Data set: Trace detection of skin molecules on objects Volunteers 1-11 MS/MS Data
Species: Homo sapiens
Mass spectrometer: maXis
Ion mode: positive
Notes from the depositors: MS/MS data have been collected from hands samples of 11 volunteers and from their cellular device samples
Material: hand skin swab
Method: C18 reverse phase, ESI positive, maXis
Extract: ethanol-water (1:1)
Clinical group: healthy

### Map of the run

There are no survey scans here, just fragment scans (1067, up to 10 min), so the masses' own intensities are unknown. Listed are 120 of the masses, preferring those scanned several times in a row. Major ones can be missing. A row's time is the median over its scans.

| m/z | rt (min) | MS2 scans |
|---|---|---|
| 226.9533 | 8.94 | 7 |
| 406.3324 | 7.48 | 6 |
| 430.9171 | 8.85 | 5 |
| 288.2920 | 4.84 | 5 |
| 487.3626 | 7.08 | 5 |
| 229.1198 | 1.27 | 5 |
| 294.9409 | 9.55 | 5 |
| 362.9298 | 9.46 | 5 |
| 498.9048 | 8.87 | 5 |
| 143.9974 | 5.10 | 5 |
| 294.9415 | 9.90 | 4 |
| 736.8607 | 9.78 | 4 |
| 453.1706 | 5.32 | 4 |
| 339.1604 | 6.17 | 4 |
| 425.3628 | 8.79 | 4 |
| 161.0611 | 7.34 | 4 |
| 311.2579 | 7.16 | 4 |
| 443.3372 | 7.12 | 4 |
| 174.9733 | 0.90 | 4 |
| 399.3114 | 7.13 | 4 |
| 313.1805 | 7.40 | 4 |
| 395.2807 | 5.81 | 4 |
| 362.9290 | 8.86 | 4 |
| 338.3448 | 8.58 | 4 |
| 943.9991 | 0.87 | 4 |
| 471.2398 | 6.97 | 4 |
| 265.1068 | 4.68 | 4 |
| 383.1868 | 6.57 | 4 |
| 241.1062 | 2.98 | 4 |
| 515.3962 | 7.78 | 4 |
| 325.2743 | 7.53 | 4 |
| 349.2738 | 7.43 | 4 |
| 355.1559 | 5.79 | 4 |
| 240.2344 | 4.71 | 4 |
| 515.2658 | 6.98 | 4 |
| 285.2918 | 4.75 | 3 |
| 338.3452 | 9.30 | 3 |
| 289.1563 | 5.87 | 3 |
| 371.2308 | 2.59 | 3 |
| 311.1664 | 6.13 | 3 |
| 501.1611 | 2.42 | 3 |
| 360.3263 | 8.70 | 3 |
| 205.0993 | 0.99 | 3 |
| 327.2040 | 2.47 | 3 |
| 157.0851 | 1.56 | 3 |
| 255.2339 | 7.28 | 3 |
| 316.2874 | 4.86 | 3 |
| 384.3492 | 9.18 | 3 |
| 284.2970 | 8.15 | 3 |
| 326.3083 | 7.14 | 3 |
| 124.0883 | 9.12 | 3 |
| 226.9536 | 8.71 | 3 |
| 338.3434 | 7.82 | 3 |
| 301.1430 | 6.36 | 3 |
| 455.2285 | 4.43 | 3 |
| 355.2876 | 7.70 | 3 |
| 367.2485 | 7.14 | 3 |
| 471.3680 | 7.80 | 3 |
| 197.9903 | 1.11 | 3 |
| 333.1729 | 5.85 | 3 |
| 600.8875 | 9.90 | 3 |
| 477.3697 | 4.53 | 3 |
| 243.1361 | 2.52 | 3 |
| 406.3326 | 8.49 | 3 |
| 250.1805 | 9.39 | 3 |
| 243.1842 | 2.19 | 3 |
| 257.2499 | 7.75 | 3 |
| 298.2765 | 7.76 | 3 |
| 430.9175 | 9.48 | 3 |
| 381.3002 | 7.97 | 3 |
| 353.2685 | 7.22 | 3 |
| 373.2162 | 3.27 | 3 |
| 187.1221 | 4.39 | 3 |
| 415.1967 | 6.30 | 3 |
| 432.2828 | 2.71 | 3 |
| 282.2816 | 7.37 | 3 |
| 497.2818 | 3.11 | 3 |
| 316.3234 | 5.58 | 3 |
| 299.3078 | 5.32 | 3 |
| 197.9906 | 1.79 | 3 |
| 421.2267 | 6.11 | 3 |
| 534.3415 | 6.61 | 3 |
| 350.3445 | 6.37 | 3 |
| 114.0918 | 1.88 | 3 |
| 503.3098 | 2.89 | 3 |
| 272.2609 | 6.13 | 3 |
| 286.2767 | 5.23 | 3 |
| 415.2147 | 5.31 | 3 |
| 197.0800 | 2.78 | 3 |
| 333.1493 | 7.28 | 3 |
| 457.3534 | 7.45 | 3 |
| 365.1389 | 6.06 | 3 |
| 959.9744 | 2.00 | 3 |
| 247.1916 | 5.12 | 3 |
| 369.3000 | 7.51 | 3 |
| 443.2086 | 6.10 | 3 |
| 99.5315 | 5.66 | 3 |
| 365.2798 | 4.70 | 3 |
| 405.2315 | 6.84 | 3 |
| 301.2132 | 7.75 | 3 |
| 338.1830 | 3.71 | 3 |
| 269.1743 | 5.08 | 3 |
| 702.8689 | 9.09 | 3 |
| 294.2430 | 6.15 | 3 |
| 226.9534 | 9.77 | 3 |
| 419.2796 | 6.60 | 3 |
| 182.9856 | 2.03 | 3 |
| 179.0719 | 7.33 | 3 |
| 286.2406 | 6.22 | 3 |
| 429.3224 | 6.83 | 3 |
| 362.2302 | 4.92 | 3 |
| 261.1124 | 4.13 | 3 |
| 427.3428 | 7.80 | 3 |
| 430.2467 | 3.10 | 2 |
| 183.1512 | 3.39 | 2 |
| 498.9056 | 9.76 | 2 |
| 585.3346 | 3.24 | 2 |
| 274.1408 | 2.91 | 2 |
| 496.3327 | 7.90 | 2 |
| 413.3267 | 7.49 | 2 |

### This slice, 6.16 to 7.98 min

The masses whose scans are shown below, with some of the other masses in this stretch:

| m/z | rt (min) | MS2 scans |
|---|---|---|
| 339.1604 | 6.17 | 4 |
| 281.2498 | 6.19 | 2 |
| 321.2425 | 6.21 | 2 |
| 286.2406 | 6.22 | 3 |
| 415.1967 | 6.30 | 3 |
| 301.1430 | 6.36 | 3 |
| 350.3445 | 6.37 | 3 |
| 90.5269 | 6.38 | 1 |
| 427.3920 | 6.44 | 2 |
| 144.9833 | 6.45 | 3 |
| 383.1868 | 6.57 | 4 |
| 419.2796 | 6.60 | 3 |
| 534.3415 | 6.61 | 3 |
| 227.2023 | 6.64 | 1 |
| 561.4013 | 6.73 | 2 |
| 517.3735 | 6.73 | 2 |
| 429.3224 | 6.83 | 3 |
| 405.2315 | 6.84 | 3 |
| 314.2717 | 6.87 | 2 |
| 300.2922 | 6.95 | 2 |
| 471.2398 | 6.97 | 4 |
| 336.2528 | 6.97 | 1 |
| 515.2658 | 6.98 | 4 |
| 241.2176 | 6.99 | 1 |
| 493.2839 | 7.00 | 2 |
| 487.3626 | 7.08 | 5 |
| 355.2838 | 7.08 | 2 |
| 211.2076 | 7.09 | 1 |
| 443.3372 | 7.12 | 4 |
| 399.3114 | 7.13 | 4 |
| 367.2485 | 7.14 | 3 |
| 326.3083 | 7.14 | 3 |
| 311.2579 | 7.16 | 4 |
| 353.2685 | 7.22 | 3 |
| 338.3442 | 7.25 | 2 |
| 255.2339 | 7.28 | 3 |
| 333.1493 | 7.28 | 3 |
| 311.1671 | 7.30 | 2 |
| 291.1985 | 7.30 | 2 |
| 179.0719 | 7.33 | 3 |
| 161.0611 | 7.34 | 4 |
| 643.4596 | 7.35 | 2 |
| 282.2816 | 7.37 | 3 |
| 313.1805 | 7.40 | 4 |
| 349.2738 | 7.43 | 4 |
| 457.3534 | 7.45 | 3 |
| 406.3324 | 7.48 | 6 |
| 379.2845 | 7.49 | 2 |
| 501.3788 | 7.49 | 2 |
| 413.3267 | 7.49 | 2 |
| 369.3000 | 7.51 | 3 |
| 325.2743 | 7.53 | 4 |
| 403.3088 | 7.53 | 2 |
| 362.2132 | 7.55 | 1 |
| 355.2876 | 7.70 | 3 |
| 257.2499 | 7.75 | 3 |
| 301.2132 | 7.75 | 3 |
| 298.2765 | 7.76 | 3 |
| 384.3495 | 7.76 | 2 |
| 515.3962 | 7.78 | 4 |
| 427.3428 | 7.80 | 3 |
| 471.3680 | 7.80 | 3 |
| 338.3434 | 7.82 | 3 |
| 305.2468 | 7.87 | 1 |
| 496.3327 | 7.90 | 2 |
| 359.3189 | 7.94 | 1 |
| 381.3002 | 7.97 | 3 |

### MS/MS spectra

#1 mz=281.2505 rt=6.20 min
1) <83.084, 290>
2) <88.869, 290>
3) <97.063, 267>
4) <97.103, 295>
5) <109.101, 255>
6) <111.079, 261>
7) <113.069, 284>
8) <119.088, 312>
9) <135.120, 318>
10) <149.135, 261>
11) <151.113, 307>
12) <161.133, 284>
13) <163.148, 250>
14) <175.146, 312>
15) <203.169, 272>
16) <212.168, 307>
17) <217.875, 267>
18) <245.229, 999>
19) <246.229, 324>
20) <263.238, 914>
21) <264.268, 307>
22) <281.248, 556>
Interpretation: Composition C18H33O2+; not identified further. Much of the strong signal is not assigned to this ion.

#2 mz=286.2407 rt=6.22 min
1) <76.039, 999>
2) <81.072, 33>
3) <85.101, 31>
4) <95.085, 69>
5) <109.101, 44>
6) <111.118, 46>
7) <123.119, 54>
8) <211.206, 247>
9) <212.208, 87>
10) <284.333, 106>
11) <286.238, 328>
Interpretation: Likely Gly-C14:0, CCCCCCCCCCCCCC(=O)NCC(=O)O or a close isomer (C16H31NO3, [M+H]+). Likely class: Carboxylic acids and derivatives.
Assigned peaks: m/z 76.039 C2H6NO2+; m/z 95.085 C7H11+; m/z 109.101 C8H13+; m/z 211.206 C14H27O+ (C2H5NO2 lost); m/z 286.238 precursor

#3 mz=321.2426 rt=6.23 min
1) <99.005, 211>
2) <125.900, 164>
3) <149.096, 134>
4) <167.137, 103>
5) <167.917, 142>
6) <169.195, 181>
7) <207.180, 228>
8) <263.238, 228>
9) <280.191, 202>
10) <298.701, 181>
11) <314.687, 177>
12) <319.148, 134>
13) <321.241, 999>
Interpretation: Tentative composition C18H34NaO3+. Another ion of the same compound would help confirm this.

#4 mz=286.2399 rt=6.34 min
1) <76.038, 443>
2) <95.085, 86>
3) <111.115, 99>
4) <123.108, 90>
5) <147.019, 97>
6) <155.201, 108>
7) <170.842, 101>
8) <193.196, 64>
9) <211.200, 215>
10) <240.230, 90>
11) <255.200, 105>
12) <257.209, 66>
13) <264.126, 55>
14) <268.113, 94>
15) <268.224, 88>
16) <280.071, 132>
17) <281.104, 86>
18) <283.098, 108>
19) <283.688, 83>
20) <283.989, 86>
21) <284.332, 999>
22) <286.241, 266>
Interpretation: Composition C16H32NO3+; not identified further. Much of the strong signal is not assigned to this ion.

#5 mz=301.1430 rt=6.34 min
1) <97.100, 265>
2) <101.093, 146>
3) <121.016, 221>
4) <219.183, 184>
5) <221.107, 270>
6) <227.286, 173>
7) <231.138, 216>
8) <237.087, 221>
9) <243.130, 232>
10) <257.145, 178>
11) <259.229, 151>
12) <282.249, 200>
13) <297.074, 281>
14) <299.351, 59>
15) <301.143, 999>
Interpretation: Tentative composition C16H22NaO4+. This scan alone may not settle the call.

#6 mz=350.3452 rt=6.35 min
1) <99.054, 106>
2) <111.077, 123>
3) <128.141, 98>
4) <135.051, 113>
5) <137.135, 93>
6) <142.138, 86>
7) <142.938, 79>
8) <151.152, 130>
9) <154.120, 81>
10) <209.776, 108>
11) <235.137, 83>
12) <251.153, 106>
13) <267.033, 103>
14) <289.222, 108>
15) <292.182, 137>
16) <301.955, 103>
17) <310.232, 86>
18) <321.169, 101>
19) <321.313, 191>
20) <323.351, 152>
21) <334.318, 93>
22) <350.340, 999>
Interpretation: Tentative composition C23H44NO+. This scan alone may not settle the call.

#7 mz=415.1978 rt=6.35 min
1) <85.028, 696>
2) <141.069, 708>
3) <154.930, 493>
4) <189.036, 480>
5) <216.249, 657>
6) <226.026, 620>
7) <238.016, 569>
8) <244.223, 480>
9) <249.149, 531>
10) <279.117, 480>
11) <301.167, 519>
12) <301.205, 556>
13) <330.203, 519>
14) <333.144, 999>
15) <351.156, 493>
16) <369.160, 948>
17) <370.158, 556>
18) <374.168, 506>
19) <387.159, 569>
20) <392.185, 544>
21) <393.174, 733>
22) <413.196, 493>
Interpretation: By mass alone: 85.028 C4H5O2+.

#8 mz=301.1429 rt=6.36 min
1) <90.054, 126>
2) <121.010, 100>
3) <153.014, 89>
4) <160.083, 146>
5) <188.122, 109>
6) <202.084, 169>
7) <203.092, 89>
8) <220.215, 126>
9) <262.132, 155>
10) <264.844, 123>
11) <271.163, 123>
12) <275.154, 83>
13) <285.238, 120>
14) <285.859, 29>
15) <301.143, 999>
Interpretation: Tentative composition C16H22NaO4+. This scan alone may not settle the call.

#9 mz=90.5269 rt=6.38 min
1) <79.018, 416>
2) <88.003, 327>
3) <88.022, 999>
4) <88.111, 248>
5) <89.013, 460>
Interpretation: No confident match or formula.

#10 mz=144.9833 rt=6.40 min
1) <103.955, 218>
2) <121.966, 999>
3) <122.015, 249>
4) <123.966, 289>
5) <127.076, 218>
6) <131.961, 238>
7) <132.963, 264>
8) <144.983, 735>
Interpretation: Likely iron adduct ion: FeC3H7NO2+. This scan alone may not settle the call.

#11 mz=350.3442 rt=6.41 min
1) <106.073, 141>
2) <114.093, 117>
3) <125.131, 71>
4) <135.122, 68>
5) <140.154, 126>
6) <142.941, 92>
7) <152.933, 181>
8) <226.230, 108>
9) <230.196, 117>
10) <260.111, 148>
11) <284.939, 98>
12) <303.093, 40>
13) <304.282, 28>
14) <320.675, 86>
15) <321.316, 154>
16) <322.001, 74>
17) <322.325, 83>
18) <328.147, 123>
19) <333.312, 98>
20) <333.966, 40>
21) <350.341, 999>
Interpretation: Tentative composition C23H44NO+. This scan alone may not settle the call.

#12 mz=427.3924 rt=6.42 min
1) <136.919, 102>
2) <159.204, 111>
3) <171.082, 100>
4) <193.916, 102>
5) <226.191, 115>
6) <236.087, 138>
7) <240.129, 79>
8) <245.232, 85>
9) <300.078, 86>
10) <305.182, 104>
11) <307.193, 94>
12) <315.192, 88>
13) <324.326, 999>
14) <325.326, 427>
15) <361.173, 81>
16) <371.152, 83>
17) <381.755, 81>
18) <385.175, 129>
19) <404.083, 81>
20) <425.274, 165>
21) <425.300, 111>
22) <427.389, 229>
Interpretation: Tentative composition C25H51N2O3+.

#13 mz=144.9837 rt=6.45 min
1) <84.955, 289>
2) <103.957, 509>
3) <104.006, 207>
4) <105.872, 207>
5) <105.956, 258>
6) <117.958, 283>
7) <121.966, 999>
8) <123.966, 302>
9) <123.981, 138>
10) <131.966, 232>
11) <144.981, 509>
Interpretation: Reads as inorganic or metal-containing ion.

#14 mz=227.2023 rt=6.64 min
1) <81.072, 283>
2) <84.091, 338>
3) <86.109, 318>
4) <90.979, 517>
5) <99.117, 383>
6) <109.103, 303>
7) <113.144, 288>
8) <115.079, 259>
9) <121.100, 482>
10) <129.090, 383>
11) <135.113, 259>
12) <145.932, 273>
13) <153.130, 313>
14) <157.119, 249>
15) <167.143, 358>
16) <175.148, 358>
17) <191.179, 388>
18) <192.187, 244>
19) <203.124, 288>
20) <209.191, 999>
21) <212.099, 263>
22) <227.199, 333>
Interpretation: Likely formula C14H26O2 ([M+H]+, ion C14H27O2+). Much of the strong signal is not assigned to this ion.

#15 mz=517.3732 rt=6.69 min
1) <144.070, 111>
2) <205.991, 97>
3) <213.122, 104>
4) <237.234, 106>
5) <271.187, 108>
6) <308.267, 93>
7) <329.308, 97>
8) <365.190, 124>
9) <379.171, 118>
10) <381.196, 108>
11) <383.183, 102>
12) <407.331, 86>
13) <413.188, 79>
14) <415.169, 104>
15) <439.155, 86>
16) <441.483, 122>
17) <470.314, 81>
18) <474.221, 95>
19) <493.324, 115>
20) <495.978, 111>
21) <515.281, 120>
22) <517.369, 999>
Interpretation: Tentative composition C26H54NaO8+. Another ion of the same compound would help confirm this. Much of the strong signal is not assigned to this ion.

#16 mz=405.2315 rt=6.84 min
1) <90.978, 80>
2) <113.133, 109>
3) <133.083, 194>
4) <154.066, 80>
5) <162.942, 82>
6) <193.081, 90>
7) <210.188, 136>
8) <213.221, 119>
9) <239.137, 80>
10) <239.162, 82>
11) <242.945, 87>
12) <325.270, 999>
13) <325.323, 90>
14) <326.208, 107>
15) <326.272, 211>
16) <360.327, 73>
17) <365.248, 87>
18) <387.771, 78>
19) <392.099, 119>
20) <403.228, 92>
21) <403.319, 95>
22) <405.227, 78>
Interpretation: Tentative composition C18H38NaO6S+.
Ranked candidates for C18H38O6S [M+Na]+: 2-(2-tetradecoxyethoxy)ethyl hydrogen sulfate, CCCCCCCCCCCCCCOCCOCCOS(=O)(=O)O: 0.20; something else: 0.80
Assigned peaks: m/z 113.133 C8H17+; m/z 213.221 C14H29O+; m/z 239.162 C12H24NaO3+; m/z 325.270 C18H38NaO3+ (SO3 lost); m/z 405.227 precursor

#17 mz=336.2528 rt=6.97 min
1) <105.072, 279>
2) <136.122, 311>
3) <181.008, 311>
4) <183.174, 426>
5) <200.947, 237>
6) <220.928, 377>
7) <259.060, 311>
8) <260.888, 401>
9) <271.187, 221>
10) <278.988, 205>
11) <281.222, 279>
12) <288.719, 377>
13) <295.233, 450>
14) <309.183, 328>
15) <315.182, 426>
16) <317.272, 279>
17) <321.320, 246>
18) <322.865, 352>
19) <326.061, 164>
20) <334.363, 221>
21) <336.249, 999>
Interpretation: Composition C18H35NNaO3+; not identified further. Another ion of the same compound would help confirm this. Much of the strong signal is not assigned to this ion.

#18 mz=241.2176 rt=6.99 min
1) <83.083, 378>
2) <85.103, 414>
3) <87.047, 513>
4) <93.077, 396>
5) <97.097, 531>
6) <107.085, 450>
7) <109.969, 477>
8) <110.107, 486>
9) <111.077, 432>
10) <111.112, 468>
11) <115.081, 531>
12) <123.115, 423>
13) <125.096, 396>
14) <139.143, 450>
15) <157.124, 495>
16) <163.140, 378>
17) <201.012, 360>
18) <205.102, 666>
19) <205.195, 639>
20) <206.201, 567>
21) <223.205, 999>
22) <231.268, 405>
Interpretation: Composition C15H29O2+; not identified further. Much of the strong signal is not assigned to this ion.

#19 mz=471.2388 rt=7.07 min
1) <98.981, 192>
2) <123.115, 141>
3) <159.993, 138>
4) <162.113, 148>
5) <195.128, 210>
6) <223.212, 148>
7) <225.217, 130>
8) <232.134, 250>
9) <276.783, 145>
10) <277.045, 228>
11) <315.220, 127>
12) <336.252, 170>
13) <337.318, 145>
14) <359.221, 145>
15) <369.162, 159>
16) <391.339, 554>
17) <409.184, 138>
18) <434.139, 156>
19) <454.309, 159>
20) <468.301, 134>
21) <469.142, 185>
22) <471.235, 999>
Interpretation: By mass alone: 162.113 C7H16NO3+.

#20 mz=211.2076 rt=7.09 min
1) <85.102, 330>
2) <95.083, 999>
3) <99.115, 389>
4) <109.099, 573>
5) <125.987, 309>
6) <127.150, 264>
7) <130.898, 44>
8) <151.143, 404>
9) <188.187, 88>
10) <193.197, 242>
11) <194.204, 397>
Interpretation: Tentative composition C14H27O+. Much of the strong signal is not assigned to this ion.

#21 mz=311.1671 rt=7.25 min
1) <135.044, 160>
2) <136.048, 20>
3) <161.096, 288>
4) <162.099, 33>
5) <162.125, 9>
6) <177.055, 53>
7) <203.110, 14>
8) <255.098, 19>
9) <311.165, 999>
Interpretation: C20H22O3, seen as [M+H]+; assigned to Avobenzone, COc1ccc(C(=O)CC(=O)c2ccc(C(C)(C)C)cc2)cc1. Likely class: Linear 1,3-diarylpropanoids.
Ranked candidates for C20H22O3 [M+H]+: Avobenzone, COc1ccc(C(=O)CC(=O)c2ccc(C(C)(C)C)cc2)cc1: 0.96; something else: 0.04
Assigned peaks: m/z 135.044 C8H7O2+ methylenedioxybenzyl or methoxybenzoyl; m/z 161.096 C11H13O+ (piece *C(=O)c1ccc(C(C)(C)C)cc1); m/z 177.055 C10H9O3+ (piece *C(=O)CC(=O)c1ccc(OC)cc1); m/z 311.165 precursor

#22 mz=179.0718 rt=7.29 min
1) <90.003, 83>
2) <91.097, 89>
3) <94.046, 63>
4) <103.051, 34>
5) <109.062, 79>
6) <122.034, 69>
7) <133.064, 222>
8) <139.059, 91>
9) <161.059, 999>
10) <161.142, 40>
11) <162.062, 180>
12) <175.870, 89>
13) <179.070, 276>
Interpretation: Likely formula C10H10O3 ([M+H]+, ion C10H11O3+).
Ranked candidates for C10H10O3 [M+H]+: 4-Methoxycinnamic acid, COc1ccc(C=CC(=O)O)cc1: 0.17; 3-Methoxycinnamic acid, COc1cccc(C=CC(=O)O)c1: 0.04; Mellein, CC1Cc2cccc(O)c2C(=O)O1: 0.03; something else: 0.76
Assigned peaks: m/z 133.064 C9H9O+ (CH2O2 lost); m/z 161.059 C10H9O2+ (H2O lost); m/z 179.070 precursor

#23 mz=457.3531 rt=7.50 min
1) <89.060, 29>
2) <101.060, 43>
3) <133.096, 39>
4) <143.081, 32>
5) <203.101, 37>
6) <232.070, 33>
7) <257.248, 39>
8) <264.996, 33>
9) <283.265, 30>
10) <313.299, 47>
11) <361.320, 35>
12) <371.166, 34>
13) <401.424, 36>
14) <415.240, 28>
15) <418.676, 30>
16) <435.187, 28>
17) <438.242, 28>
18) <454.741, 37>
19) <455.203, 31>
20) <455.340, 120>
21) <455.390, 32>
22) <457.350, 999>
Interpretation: By mass alone: 133.096 C5H13N2O2+, 89.060 C4H9O2+. Often a marker: 89.060 (polyethylene glycol unit); isomers are possible.

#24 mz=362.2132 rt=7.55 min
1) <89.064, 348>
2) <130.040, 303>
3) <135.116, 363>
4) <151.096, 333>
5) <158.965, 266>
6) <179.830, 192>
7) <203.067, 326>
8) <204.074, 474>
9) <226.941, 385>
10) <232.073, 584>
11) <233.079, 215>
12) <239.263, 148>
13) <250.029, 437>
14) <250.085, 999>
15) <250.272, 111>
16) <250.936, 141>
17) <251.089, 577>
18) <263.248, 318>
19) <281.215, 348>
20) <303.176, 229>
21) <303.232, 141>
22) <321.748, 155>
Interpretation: Likely Octocrylene, CCCCC(CC)COC(=O)C(C#N)=C(c1ccccc1)c1ccccc1 (C24H27NO2, [M+H]+). Much of the strong signal is not assigned to this ion.

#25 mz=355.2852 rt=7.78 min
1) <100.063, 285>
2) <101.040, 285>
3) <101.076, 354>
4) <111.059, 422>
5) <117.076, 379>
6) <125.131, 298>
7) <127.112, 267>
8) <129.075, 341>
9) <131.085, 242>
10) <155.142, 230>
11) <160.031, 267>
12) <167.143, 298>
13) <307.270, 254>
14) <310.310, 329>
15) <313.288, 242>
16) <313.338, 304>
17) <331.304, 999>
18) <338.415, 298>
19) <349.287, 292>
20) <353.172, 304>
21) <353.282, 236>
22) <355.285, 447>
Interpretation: Tentative composition C21H39O4+. This scan alone may not settle the call. Much of the strong signal is not assigned to this ion.

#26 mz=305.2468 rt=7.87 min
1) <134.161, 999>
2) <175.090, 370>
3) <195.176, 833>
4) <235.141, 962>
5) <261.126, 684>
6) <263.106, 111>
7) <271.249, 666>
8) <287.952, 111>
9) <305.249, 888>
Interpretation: Composition C18H34NaO2+; not identified further. Another ion of the same compound would help confirm this.

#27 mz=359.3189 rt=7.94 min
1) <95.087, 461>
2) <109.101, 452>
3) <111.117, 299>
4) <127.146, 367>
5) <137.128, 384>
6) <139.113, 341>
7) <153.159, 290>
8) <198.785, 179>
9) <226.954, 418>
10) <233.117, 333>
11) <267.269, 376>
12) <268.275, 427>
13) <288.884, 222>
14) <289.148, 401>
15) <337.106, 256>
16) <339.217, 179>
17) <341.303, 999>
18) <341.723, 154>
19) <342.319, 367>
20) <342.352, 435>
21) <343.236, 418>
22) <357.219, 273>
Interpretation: Tentatively the lipid MG 18:0 (C21H42O4, [M+H]+). Much of the strong signal is not assigned to this ion.

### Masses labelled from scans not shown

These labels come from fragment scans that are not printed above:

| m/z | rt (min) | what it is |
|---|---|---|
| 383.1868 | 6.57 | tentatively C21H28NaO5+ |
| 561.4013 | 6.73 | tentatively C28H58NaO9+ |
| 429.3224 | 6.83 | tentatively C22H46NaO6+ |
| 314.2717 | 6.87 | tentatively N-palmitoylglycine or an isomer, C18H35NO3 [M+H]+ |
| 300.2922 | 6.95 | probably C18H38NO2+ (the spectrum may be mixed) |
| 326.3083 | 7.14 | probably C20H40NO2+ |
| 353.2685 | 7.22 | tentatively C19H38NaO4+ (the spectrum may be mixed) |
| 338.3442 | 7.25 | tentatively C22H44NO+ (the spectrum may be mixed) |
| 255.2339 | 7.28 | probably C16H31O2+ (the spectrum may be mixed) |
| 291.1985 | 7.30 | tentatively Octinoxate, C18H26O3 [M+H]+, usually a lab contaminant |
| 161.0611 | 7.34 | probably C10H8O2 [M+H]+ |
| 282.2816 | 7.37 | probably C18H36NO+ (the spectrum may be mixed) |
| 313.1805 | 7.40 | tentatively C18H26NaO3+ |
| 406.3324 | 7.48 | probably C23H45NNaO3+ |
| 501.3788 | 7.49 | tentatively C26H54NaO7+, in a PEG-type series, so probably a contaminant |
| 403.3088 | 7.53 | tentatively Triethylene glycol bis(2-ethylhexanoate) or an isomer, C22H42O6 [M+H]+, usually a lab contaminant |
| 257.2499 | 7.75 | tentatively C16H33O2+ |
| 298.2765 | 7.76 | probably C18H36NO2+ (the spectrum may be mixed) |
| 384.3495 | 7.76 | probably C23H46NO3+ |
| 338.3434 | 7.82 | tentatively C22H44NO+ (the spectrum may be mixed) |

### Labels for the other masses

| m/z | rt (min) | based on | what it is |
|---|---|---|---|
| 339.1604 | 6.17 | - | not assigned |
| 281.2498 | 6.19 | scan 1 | probably C18H33O2+ (the spectrum may be mixed) |
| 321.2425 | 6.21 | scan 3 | tentatively C18H34NaO3+ |
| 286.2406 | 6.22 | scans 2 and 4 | likely Gly-C14:0 or an isomer, C16H31NO3 [M+H]+ |
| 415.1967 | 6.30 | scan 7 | not assigned |
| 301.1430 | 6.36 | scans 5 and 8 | tentatively C16H22NaO4+ |
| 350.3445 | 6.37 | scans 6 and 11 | tentatively C23H44NO+ |
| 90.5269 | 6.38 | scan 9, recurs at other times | not assigned (perhaps background, or a peak's tail) |
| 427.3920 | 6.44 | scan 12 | tentatively C25H51N2O3+ |
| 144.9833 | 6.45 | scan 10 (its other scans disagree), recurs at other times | probably an iron adduct ion (perhaps background, or a peak's tail) |
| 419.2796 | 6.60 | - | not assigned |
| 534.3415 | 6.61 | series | probably a PEG-type polymer or detergent, in a series with steps of C2H4O |
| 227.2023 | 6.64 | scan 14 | probably C14H26O2 [M+H]+ (the spectrum may be mixed) |
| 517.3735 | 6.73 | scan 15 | tentatively C26H54NaO8+ (the spectrum may be mixed) |
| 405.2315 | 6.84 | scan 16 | tentatively C18H38NaO6S+ |
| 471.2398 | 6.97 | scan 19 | not assigned |
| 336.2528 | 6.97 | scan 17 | probably C18H35NNaO3+ (the spectrum may be mixed) |
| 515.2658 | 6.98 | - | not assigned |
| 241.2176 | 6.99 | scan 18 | probably C15H29O2+ (the spectrum may be mixed) |
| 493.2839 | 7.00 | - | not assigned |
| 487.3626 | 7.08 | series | probably a PEG-type polymer or detergent, in a series with steps of C2H4O |
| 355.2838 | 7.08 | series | probably a PEG-type polymer or detergent, in a series with steps of C2H4O |
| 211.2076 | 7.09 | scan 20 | tentatively C14H27O+ (the spectrum may be mixed) |
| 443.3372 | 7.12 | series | probably a PEG-type polymer or detergent, in a series with steps of C2H4O |
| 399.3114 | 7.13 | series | probably a PEG-type polymer or detergent, in a series with steps of C2H4O |
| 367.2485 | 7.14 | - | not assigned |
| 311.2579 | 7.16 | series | probably a PEG-type polymer or detergent, in a series with steps of C2H4O |
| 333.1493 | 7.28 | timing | probably [M+Na]+ of the molecule that gives 311.1671 (Avobenzone) |
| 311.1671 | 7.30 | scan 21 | Avobenzone, C20H22O3 [M+H]+ |
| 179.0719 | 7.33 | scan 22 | probably C10H10O3 [M+H]+ |
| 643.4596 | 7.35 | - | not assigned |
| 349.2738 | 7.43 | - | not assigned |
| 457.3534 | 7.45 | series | probably a PEG-type polymer or detergent, in a series with steps of C2H4O |
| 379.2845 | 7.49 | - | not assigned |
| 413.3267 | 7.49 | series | probably a PEG-type polymer or detergent, in a series with steps of C2H4O |
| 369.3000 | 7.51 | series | probably a PEG-type polymer or detergent, in a series with steps of C2H4O |
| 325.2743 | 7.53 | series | probably a PEG-type polymer or detergent, in a series with steps of C2H4O |
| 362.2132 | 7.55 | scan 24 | likely Octocrylene, C24H27NO2 [M+H]+ (the spectrum may be mixed), usually a lab contaminant |
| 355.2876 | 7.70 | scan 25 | tentatively C21H39O4+ (the spectrum may be mixed) |
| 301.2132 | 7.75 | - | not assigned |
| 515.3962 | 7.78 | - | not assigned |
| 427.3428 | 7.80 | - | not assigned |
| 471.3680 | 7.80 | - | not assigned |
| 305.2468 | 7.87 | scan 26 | probably C18H34NaO2+ |
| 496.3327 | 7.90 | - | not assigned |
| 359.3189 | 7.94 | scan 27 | tentatively MG 18:0, C21H42O4 [M+H]+ (the spectrum may be mixed) |
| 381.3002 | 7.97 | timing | probably [M+Na]+ of the molecule that gives 359.3189 (tentatively MG 18:0) |

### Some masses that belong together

- At 7.30 min, 2 masses probably come from one molecule, Avobenzone (C20H22O3): 311.1671 [M+H]+ and 333.1493 [M+Na]+.
- At 7.94 min, 2 masses probably come from one molecule, tentatively MG 18:0 (C21H42O4): 359.3189 [M+H]+ and 381.3002 [M+Na]+.